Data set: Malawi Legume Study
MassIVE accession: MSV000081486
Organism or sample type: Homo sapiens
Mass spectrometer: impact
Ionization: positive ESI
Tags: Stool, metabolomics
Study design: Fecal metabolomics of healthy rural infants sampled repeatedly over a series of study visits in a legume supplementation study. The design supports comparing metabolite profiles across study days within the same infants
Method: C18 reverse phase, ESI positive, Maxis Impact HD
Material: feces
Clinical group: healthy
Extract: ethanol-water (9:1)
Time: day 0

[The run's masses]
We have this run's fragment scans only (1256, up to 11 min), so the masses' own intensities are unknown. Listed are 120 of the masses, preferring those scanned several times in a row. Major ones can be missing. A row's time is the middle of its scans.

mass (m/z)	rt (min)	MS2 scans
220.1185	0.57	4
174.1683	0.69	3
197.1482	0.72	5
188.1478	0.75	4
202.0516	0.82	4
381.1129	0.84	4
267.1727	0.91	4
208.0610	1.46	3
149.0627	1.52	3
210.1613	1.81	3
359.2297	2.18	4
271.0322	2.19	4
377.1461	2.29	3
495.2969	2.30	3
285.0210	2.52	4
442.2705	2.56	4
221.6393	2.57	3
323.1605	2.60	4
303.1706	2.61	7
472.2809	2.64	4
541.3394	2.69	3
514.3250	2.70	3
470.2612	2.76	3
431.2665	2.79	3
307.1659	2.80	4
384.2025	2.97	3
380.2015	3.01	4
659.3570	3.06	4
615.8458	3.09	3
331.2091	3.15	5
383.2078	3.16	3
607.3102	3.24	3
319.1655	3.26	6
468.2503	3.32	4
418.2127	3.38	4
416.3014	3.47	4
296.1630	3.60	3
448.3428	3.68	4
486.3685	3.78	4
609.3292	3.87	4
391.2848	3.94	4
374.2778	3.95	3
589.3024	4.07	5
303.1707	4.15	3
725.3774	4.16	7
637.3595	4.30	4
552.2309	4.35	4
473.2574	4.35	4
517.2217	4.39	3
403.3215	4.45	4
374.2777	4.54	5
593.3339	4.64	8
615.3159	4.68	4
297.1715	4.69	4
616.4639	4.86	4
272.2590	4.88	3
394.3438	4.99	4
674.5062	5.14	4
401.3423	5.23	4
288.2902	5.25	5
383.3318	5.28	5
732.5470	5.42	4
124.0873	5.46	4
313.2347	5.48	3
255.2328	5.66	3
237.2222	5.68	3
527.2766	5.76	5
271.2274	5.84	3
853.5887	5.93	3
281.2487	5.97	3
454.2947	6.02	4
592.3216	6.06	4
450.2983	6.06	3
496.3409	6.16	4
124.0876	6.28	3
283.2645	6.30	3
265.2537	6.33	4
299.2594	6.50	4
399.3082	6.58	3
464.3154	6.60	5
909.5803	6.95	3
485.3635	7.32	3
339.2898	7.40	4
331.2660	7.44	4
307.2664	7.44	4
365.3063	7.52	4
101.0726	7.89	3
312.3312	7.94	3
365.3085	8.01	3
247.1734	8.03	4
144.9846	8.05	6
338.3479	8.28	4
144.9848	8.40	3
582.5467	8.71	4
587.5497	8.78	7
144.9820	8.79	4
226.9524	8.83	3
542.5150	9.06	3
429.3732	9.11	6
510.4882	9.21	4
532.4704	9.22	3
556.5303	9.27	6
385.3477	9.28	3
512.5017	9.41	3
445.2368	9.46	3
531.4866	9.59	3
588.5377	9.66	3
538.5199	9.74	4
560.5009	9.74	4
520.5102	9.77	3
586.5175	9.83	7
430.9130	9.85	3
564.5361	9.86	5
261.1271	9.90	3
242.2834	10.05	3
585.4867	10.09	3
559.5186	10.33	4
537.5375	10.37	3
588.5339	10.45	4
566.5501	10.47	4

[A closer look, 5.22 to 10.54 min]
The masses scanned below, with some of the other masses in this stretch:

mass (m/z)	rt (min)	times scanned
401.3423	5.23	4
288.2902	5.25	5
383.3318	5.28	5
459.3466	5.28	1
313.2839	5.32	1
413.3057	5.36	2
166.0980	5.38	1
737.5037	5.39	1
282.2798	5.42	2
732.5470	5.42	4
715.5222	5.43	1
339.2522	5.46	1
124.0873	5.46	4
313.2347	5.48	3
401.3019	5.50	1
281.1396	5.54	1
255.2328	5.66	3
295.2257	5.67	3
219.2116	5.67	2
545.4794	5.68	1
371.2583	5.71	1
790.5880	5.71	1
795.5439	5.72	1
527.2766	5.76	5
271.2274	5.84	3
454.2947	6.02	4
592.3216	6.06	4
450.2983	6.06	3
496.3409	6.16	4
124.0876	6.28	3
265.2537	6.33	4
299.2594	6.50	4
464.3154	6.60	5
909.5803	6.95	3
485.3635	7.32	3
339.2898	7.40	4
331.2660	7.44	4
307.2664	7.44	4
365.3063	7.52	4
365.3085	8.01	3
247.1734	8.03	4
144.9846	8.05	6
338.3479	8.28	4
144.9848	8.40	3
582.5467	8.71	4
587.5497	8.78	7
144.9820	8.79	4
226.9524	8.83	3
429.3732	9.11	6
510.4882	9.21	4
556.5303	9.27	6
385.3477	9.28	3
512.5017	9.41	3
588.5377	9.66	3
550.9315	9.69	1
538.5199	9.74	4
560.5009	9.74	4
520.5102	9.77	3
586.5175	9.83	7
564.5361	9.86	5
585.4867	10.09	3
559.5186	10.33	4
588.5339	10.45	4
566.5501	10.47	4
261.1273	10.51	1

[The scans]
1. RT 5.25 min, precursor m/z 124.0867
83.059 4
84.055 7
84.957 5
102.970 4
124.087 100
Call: Composition C6H10N3+; not identified further.

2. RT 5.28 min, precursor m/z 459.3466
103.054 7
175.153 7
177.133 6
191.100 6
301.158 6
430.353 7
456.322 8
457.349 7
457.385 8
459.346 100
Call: Tentative composition C29H47O4+.

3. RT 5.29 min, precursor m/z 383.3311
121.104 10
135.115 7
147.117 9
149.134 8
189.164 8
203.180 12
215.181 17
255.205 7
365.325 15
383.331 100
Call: Composition C27H43O+; not identified further.

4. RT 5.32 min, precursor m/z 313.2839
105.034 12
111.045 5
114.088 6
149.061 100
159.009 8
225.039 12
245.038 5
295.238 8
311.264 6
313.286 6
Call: Composition C18H37N2O2+; not identified further. A better scan would help confirm this.

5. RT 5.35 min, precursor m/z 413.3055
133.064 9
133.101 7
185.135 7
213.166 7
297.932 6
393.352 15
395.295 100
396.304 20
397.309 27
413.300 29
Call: Ion C27H41O3+, likely [M+H]+ of C27H40O3; structure open. (p = 0.80). Class: Steroids and steroid derivatives.
Annotated peaks:
  396.304 = C27H40O2+•
  395.295 = C27H39O2+
  133.101 = C10H13+

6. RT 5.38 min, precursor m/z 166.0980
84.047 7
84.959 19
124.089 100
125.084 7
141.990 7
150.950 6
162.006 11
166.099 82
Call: Formula candidates: C8H12N3O+ 0.08. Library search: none.

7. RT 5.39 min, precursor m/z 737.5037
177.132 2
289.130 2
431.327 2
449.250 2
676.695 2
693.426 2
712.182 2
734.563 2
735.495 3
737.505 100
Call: Tentative composition C36H74NaO13+. This ion alone may not settle the call.

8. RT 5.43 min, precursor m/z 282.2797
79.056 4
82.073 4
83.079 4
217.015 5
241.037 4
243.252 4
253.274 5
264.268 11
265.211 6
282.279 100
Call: Composition C18H36NO+; not identified further.

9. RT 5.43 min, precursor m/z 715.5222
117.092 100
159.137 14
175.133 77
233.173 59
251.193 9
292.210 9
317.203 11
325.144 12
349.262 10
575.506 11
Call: Tentatively PPG (12), CC(O)COC(C)COC(C)COC(C)COC(C)COC(C)COC(C)COC(C)COC(C)COC(C)COC(C)COC(C)CO (C36H74O13, [M+H]+). (p = 0.59). Class: Organooxygen compounds. A better scan would help confirm this.
Structure candidates for C36H74O13 [M+H]+, most likely first:
  PPG (12), CC(O)COC(C)COC(C)COC(C)COC(C)COC(C)COC(C)COC(C)COC(C)COC(C)COC(C)COC(C)CO, p=0.59
  something else, p=0.41
Annotated peaks:
  175.133 = C9H19O3+
  117.092 = C6H13O2+

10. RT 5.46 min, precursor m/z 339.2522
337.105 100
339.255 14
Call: Tentative composition C18H36NaO4+. A better scan would help confirm this. Some main peaks are unassigned, so the spectrum may be mixed.

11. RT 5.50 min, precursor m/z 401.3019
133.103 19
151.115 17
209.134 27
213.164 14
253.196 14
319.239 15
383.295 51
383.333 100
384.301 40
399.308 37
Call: No formula scored well. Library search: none.

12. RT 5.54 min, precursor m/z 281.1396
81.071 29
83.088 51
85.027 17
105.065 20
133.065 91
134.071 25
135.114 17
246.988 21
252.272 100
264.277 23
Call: Composition C15H21O5+; not identified further. A better scan would help confirm this. Some main peaks are unassigned, so the spectrum may be mixed.

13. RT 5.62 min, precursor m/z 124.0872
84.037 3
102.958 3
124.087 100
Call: Tentative composition C6H10N3+. A better scan would help confirm this.

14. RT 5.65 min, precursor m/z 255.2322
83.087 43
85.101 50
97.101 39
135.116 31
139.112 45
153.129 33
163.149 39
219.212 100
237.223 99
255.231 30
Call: Composition C16H31O2+; not identified further. A better scan would help confirm this. (p = 0.98).
Annotated peaks:
  255.231 = C16H31O2+ precursor
  237.223 = C16H29O+
  219.212 = C16H27+
  139.112 = C9H15O+
  135.116 = C10H15+
  97.101 = C7H13+
  85.101 = C6H13+

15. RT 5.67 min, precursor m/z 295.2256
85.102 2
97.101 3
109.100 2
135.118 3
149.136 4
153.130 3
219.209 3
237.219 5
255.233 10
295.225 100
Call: Small ions: 97.101 C7H13+, 85.102 C6H13+. No formula scored well. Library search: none.

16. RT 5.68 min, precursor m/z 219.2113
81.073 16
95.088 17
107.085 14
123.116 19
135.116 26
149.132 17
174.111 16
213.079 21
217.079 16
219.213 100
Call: Small ions: 149.132 C11H17+. No formula scored well. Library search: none.

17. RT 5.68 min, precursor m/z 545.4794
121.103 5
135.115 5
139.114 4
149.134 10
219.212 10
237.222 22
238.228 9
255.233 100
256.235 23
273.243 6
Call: Tentative composition C32H65O6+. A better scan would help confirm this. (p = 0.76).
Annotated peaks:
  273.243 = C16H33O3+
  255.233 = C16H31O2+
  237.222 = C16H29O+
  219.212 = C16H27+

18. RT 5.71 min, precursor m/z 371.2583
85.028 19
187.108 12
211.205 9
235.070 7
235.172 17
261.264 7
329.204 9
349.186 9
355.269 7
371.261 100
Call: Tentative composition C24H35O3+.

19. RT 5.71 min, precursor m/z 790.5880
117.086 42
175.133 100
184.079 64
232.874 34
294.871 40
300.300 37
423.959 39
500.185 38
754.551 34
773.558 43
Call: Tentative composition C39H84NO14+. This ion alone may not settle the call.

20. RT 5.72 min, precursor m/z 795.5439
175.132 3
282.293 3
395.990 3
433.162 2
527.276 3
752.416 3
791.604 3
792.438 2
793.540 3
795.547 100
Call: Composition C39H80NaO14+; not identified further. This ion alone may not settle the call.

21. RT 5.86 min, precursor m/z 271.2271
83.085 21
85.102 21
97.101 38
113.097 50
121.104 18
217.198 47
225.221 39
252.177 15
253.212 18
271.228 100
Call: Composition C16H31O3+; not identified further.

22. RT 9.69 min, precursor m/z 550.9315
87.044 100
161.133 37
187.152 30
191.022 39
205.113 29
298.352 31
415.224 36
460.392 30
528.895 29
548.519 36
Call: Small ions: 161.133 C12H17+, 87.044 C4H7O2+. No formula scored well. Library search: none.

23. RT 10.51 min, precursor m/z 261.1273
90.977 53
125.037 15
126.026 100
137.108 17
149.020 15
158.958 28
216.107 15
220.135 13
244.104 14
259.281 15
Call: Precursor loses CH3NO to 216.107. Small ions: 137.108 C8H13N2+. No formula scored well. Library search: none.

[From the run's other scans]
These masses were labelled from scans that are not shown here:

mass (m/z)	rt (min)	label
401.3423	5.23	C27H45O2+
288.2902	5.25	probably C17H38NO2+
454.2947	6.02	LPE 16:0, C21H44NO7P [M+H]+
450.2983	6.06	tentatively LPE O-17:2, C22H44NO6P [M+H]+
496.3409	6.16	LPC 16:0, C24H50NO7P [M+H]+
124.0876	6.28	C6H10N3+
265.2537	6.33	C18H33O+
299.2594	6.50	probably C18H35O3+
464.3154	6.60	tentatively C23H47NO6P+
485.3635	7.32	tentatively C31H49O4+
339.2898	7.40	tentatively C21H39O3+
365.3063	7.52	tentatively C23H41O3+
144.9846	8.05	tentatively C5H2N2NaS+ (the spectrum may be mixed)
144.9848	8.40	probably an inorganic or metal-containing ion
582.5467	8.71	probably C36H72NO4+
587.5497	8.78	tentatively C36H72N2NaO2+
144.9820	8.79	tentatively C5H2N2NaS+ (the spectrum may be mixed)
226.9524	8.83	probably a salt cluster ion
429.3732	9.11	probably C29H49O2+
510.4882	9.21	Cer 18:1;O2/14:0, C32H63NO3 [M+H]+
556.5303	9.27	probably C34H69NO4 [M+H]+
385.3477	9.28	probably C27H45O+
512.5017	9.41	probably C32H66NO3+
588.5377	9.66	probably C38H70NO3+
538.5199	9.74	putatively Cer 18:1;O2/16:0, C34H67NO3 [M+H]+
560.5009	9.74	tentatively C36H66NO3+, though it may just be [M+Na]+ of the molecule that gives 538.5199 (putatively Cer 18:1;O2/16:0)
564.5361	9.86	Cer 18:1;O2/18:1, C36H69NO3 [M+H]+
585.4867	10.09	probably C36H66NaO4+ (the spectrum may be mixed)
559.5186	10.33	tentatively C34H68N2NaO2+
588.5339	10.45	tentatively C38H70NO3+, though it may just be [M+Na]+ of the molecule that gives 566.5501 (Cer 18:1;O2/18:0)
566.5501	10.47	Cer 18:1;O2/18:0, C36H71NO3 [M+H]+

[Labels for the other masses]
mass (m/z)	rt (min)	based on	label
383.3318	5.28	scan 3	probably C27H43O+
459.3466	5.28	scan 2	tentatively C29H47O4+
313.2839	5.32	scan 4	probably C18H37N2O2+
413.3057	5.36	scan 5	probably C27H40O3 [M+H]+
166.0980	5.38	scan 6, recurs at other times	unlabelled (perhaps background, or a peak's tail)
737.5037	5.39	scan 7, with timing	probably [M+Na]+ of the molecule that gives 715.5222 (tentatively PPG (12)), usually a lab contaminant
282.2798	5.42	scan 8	probably C18H36NO+
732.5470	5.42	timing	probably [M+NH4]+ of the molecule that gives 715.5222 (tentatively PPG (12)), usually a lab contaminant
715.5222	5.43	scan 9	tentatively PPG (12), C36H74O13 [M+H]+, usually a lab contaminant
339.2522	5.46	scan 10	tentatively C18H36NaO4+ (the spectrum may be mixed)
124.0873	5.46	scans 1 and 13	probably C6H10N3+
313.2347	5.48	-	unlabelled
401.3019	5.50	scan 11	unlabelled
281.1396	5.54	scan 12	probably C15H21O5+ (the spectrum may be mixed)
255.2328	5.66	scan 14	probably C16H31O2+
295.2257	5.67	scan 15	unlabelled
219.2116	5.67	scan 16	unlabelled
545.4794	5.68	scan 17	tentatively C32H65O6+
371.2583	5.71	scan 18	tentatively C24H35O3+
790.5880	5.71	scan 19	tentatively C39H84NO14+
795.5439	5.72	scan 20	probably C39H80NaO14+
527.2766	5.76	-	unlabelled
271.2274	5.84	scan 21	probably C16H31O3+
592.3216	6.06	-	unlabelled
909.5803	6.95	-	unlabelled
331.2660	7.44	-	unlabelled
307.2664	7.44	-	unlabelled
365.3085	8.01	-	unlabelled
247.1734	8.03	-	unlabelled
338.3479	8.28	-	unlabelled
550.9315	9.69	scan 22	unlabelled
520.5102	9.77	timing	probably [M+H-H2O]+ of the molecule that gives 538.5199 (putatively Cer 18:1;O2/16:0)
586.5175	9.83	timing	probably [M+Na]+ of the molecule that gives 564.5361 (Cer 18:1;O2/18:1)
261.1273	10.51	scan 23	unlabelled

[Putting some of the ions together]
- At 5.43 min, 3 masses probably come from one molecule, tentatively PPG (12) (C36H74O13), usually a lab contaminant: 715.5222 [M+H]+, 737.5037 [M+Na]+ and 732.5470 [M+NH4]+.
- At 9.74 min, 2 masses probably come from one molecule, putatively Cer 18:1;O2/16:0 (C34H67NO3): 538.5199 [M+H]+ and 520.5102 [M+H-H2O]+.
- At 9.86 min, 2 masses probably come from one molecule, Cer 18:1;O2/18:1 (C36H69NO3): 564.5361 [M+H]+ and 586.5175 [M+Na]+.